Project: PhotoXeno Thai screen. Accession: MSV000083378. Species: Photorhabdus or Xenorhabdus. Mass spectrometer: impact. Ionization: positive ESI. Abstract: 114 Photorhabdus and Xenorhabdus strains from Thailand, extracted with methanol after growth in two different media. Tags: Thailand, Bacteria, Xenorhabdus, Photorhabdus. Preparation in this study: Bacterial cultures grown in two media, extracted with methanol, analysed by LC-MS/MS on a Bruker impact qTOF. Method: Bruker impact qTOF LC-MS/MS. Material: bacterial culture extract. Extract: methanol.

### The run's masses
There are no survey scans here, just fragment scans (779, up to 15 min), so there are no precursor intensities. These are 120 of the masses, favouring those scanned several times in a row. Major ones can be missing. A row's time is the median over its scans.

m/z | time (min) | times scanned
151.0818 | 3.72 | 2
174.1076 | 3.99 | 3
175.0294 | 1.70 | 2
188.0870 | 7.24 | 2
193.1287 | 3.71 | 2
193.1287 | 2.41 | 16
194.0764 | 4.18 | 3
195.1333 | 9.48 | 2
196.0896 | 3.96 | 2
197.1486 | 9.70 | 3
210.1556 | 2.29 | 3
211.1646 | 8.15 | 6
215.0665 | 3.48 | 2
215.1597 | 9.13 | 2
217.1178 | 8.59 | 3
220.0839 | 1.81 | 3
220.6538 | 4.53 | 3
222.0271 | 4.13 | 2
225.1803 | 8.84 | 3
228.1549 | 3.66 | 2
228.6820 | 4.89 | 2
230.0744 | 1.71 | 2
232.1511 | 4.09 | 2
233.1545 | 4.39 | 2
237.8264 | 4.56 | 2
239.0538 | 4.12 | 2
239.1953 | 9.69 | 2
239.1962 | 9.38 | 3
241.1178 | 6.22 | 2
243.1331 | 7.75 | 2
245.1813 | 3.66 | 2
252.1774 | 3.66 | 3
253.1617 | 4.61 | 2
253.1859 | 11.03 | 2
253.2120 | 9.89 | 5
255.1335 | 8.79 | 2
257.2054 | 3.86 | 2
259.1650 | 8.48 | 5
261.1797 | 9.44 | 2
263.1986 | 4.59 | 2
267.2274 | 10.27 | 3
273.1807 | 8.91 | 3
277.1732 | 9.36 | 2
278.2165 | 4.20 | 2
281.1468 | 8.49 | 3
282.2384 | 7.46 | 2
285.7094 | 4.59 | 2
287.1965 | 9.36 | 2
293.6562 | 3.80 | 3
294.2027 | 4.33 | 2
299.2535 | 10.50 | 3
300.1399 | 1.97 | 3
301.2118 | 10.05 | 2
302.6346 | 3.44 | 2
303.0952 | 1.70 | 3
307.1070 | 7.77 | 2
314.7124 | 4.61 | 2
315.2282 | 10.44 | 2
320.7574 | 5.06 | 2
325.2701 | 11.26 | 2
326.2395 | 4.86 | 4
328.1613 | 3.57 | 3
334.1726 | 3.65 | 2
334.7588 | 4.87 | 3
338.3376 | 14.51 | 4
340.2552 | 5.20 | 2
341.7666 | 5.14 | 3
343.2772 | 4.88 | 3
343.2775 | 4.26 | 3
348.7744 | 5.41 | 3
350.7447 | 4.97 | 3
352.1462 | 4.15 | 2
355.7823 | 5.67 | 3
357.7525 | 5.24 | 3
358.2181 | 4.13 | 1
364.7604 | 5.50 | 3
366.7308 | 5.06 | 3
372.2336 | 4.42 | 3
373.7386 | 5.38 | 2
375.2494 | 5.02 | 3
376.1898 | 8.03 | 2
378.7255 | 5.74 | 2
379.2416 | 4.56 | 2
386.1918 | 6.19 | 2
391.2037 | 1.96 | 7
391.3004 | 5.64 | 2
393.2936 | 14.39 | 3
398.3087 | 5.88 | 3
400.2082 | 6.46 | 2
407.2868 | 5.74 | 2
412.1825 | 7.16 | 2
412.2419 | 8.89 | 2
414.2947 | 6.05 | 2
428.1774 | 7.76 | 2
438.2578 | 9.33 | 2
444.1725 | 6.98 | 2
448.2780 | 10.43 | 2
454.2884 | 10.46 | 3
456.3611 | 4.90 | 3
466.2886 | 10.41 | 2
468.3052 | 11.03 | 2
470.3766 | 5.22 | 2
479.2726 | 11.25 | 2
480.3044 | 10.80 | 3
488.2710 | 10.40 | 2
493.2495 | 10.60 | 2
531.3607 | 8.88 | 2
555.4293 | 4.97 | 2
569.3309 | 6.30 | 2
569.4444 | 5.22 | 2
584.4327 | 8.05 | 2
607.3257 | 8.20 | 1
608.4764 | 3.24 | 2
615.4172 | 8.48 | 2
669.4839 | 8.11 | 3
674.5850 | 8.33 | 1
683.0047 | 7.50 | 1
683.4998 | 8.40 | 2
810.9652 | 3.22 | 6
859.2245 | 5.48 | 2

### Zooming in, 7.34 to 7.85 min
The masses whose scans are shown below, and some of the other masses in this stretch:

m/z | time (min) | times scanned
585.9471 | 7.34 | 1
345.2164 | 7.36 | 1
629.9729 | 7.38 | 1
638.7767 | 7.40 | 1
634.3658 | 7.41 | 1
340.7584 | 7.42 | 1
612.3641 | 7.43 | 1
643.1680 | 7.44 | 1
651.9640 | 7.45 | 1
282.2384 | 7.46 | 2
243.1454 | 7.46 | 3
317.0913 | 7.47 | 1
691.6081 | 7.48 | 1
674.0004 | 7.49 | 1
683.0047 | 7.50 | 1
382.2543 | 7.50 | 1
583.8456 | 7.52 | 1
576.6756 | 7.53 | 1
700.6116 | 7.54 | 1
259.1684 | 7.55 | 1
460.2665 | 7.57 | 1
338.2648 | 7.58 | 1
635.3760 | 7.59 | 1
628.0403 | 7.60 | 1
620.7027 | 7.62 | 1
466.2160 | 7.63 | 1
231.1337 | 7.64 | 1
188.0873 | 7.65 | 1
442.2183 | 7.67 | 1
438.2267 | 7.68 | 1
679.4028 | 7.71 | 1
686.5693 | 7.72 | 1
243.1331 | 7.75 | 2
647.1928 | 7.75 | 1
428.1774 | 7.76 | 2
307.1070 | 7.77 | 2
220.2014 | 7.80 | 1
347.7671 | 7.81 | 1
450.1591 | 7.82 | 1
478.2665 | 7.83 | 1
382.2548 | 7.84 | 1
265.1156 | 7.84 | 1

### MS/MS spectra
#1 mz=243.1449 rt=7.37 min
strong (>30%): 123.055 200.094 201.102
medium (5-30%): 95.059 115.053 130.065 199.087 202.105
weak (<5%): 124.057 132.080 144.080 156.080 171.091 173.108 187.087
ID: Tentative formulas, best first: C15H19N2O+, score 0.43. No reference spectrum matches.

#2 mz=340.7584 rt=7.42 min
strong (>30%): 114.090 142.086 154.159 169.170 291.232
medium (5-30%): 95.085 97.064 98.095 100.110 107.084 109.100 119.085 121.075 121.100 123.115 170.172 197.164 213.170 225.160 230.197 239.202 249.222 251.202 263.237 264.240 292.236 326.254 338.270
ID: Small ions: 100.110 C6H14N+, 98.095 C6H12N+. Formula: undetermined. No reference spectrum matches.

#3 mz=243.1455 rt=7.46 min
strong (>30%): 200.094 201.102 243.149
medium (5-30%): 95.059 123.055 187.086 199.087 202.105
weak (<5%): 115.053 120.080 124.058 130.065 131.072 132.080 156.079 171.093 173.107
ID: Tentative composition C15H19N2O+. This scan alone may not settle the call.
Peak formulas, by exact mass:
- 243.149: C15H19N2O+ precursor
- 201.102: C12H13N2O+ (loss of C3H6)
- 199.087: C12H11N2O+ (loss of C3H8)
- 187.086: C11H11N2O+ (loss of C4H8)
- 130.065: C9H8N+
- 123.055: C6H7N2O+
- 95.059: C5H7N2+

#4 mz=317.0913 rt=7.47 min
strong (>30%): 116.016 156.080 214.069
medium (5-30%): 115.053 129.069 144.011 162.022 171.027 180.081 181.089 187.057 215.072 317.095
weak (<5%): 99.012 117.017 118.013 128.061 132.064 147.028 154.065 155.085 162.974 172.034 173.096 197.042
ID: Tentative formulas, best first: C9H22N2O6PS+, score 0.43. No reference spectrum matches.

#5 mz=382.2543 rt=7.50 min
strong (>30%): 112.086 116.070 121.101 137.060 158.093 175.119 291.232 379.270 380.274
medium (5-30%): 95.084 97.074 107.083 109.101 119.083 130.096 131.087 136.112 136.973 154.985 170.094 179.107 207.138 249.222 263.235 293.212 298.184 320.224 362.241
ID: Small ions: 136.112 C9H14N+, 116.070 C5H10NO2+. Formula: undetermined. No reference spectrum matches.

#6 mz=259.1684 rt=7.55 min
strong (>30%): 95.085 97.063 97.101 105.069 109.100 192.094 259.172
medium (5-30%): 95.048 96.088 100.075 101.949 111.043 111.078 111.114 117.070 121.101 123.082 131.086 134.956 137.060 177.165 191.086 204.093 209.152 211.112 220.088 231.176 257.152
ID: Tentative composition C17H23O2+.
Peak formulas, by exact mass:
- 211.112: C15H15O+
- 209.152: C13H21O2+ (loss of C4H2)
- 137.060: C8H9O2+
- 131.086: C10H11+
- 121.101: C9H13+
- 117.070: C9H9+
- 111.114: C8H15+
- 111.078: C7H11O+
- 111.043: C6H7O2+
- 109.100: C8H13+
- 105.069: C8H9+
- 97.101: C7H13+
- 97.063: C6H9O+
- 95.085: C7H11+
- 95.048: C6H7O+
Ranked candidates for C17H22O2 [M+H]+:
- 3,7-dimethylocta-1,6-dien-3-yl benzoate, C=CC(C)(CCC=C(C)C)OC(=O)c1ccccc1: 25%
- something else: 75%

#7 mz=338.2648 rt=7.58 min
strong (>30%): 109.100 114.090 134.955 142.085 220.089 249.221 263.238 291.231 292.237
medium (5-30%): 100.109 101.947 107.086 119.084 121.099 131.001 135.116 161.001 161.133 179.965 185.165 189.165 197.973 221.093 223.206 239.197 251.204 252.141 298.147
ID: Tentative composition C20H36NO3+.
Peak formulas, by exact mass:
- 291.231: C19H31O2+ (loss of CH5NO)
- 263.238: C18H31O+ (loss of C2H5NO2)
- 249.221: C17H29O+ (loss of C3H7NO2)
- 239.197: C15H27O2+ (loss of C5H9NO)
- 223.206: C15H27O+
- 161.133: C12H17+
- 142.085: C7H12NO2+
- 135.116: C10H15+
- 121.099: C9H13+
- 119.084: C9H11+
- 114.090: C6H12NO+
- 109.100: C8H13+
- 107.086: C8H11+

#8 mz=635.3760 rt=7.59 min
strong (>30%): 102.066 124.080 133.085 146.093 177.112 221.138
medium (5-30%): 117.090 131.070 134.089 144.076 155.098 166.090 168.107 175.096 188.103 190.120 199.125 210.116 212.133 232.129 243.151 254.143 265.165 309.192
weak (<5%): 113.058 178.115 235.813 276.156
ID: Likely HO-PEG14-OH, OCCOCCOCCOCCOCCOCCOCCOCCOCCOCCOCCOCCOCCOCCO or a close isomer (C28H58O15, [M+H]+).
Peak formulas, by exact mass:
- 309.192: C14H29O7+
- 265.165: C12H25O6+
- 221.138: C10H21O5+
- 177.112: C8H17O4+
- 175.096: C8H15O4+
- 133.085: C6H13O3+
- 131.070: C6H11O3+
- 117.090: C6H13O2+
Ranked candidates for C28H58O15 [M+H]+:
- HO-PEG14-OH, OCCOCCOCCOCCOCCOCCOCCOCCOCCOCCOCCOCCOCCOCCO: 43%
- something else: 57%

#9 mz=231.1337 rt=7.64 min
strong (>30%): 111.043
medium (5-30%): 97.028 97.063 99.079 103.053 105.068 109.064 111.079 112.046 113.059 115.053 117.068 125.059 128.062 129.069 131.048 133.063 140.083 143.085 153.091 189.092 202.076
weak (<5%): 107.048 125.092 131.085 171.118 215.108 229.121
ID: C15H19O2+; most likely C15H18O2 as [M+H]+. No structure assigned.
Peak formulas, by exact mass:
- 189.092: C12H13O2+ (loss of C3H6)
- 171.118: C13H15+ (loss of C2H4O2)
- 153.091: C9H13O2+ (loss of C6H6)
- 143.085: C11H11+ (loss of C4H8O2)
- 133.063: C9H9O+ (loss of C6H10O)
- 131.048: C9H7O+
- 129.069: C10H9+
- 125.059: C7H9O2+
- 117.068: C9H9+
- 115.053: C9H7+
- 113.059: C6H9O2+
- 111.079: C7H11O+
- 111.043: C6H7O2+
- 109.064: C7H9O+
- 107.048: C7H7O+
- 105.068: C8H9+
- 103.053: C8H7+
- 99.079: C6H11O+
- 97.063: C6H9O+
- 97.028: C5H5O2+

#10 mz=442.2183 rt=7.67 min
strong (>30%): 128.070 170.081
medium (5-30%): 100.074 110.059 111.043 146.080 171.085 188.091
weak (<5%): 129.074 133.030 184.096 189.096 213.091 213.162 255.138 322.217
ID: Tentative formulas, best first: C22H36NO6S+, score 0.09. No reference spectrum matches.

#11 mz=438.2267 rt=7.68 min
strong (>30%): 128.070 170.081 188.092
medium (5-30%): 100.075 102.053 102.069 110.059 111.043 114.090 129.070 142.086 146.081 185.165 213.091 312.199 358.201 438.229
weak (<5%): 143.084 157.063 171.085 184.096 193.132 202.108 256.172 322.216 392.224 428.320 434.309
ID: Tentative formulas, best first: C23H36NO5S+, score 0.57. If right, neutral C23H35NO5S, [M+H]+. If C23H36NO5S+: fragments: 392.224 C22H34NO3S+, 312.199 C17H30NO2S+, 256.172 C14H26NOS+, 202.108 C9H16NO4+, 188.092 C8H14NO4+, 184.096 C9H14NO3+, 170.081 C8H12NO3+, 146.081 C6H12NO3+, 142.086 C7H12NO2+, 129.070 C10H9+, 128.070 C6H10NO2+, 114.090 C6H12NO+, 111.043 C6H7O2+, 110.059 C6H8NO+, 102.053 C4H8NO2+, 100.075 C5H10NO+. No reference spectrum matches.

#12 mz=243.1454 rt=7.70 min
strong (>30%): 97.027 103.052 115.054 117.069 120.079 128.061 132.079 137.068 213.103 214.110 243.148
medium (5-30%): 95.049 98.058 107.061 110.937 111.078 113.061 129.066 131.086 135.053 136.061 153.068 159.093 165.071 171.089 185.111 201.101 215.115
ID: Tentative formulas, best first: C15H19N2O+, score 0.13. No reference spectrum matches.

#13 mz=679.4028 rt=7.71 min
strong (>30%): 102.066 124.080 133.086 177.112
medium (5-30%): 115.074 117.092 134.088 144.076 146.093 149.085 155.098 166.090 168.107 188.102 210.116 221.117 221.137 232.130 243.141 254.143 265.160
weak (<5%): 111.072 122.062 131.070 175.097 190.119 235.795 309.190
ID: Tentatively HO-PEG15-OH, OCCOCCOCCOCCOCCOCCOCCOCCOCCOCCOCCOCCOCCOCCOCCO (C30H62O16, [M+H]+).
Peak formulas, by exact mass:
- 221.137: C10H21O5+
- 221.117: C13H17O3+
- 177.112: C8H17O4+
- 175.097: C8H15O4+
- 133.086: C6H13O3+
- 131.070: C6H11O3+
- 117.092: C6H13O2+
- 115.074: C6H11O2+
Ranked candidates for C30H62O16 [M+H]+:
- HO-PEG15-OH, OCCOCCOCCOCCOCCOCCOCCOCCOCCOCCOCCOCCOCCOCCOCCO: 60%
- something else: 40%

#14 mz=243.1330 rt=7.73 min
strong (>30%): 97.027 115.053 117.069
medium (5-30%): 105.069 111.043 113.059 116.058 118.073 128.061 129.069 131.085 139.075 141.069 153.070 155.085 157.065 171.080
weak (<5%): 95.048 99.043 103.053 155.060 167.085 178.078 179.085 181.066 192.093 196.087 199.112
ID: Tentative formulas, best first: C11H19N2O4+, score 0.18. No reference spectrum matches.

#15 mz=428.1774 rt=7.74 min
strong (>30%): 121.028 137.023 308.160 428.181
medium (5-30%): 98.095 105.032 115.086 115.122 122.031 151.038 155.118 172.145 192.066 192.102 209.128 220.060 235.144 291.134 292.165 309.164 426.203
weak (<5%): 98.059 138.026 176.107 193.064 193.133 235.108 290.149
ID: C22H26N3O6+; most likely C22H25N3O6 as [M+H]+. No structure assigned. Likely class: Benzene and substituted derivatives.
Peak formulas, by exact mass:
- 428.181: C22H26N3O6+ precursor
- 235.144: C13H19N2O2+
- 220.060: C11H10NO4+
- 209.128: C11H17N2O2+
- 193.133: C11H17N2O+
- 192.102: C11H14NO2+
- 192.066: C10H10NO3+
- 172.145: C8H18N3O+
- 155.118: C8H15N2O+
- 151.038: C8H7O3+
- 137.023: C7H5O3+
- 121.028: C7H5O2+
- 115.122: C6H15N2+
- 115.086: C5H11N2O+
- 105.032: C7H5O+
- 98.095: C6H12N+
- 98.059: C5H8NO+
Ranked candidates for C22H25N3O6 [M+H]+:
- CC1OC(c2cccc(O)c2O)=NC1C(=O)NCCCCNC(=O)c1ccccc1O (in silico): 20%
- something else: 80%

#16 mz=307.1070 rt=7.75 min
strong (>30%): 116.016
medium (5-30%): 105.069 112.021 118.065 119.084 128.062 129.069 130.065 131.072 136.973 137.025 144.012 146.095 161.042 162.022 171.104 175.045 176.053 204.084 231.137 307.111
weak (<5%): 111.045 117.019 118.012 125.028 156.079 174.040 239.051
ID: Tentative formulas, best first: C15H19N2O3S+, score 0.09. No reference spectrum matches.

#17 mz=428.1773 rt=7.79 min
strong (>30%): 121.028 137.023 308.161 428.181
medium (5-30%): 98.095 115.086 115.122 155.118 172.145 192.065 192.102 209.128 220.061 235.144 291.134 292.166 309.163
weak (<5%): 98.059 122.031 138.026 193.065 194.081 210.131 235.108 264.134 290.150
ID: C22H26N3O6+; most likely C22H25N3O6 as [M+H]+. No structure assigned.
Peak formulas, by exact mass:
- 428.181: C22H26N3O6+ precursor
- 220.061: C11H10NO4+
- 209.128: C11H17N2O2+
- 192.102: C11H14NO2+
- 192.065: C10H10NO3+
- 172.145: C8H18N3O+
- 155.118: C8H15N2O+
- 137.023: C7H5O3+
- 121.028: C7H5O2+
- 115.122: C6H15N2+
- 115.086: C5H11N2O+
- 98.095: C6H12N+
- 98.059: C5H8NO+
Ranked candidates for C22H25N3O6 [M+H]+:
- CC1OC(c2cccc(O)c2O)=NC1C(=O)NCCCCNC(=O)c1ccccc1O (in silico): 20%
- something else: 80%

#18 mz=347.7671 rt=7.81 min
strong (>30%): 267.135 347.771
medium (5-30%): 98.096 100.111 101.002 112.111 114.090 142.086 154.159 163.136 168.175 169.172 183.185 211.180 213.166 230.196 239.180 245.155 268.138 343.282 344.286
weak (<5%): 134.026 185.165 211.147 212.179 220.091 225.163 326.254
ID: Small ions: 112.111 C7H14N+, 100.111 C6H14N+, 98.096 C6H12N+. Formula: undetermined. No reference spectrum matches.

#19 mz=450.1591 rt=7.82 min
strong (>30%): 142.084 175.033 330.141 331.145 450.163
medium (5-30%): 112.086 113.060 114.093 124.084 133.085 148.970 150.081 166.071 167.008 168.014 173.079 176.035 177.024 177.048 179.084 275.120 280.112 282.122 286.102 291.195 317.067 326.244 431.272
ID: Elutes with scan 15, and together they fit one molecule, C22H25N3O6, as [M+H]+ there and [M+Na]+ here. The ion is then C22H25N3NaO6+.
Peak formulas, by exact mass:
- 450.163: C22H25N3NaO6+ precursor
- 177.024: C6H6N2NaO3+
- 166.071: C5H12NO5+
- 124.084: C4H11N3Na+
- 113.060: C6H9O2+

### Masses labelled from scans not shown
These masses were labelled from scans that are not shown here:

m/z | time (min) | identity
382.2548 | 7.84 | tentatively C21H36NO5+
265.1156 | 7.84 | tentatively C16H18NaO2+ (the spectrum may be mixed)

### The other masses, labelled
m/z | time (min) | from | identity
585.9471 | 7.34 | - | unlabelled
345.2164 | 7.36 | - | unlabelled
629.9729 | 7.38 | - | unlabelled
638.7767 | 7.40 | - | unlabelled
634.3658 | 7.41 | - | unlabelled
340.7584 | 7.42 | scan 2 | unlabelled
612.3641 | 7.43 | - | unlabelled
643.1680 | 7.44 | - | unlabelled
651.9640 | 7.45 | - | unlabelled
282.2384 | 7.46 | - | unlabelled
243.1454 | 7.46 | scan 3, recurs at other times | tentatively C15H19N2O+ (perhaps background, or a peak's tail)
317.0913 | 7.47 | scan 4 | unlabelled
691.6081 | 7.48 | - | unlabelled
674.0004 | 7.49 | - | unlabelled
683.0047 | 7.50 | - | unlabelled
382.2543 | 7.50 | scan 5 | unlabelled
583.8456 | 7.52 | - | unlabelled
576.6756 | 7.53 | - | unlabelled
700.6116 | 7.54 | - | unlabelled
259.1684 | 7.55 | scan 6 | tentatively C17H23O2+
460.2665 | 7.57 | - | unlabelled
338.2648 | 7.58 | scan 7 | tentatively C20H36NO3+
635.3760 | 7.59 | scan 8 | likely HO-PEG14-OH or an isomer, C28H58O15 [M+H]+, usually a lab contaminant
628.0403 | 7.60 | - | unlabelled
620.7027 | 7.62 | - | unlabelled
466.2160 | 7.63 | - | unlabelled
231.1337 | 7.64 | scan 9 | probably C15H18O2 [M+H]+
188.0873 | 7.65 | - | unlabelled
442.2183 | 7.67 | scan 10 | unlabelled
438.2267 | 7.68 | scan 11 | unlabelled
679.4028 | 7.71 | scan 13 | tentatively HO-PEG15-OH, C30H62O16 [M+H]+, usually a lab contaminant
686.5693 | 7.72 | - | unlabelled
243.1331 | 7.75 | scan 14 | unlabelled
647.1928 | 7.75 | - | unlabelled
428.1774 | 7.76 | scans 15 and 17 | probably C22H25N3O6 [M+H]+
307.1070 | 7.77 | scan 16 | unlabelled
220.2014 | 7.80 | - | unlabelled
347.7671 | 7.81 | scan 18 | unlabelled
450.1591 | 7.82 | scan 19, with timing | probably [M+Na]+ of the molecule that gives 428.1774 (C22H25N3O6)
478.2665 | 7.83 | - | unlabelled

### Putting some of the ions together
- At 7.76 min, 2 masses probably come from one molecule, C22H25N3O6: 428.1774 [M+H]+ and 450.1591 [M+Na]+.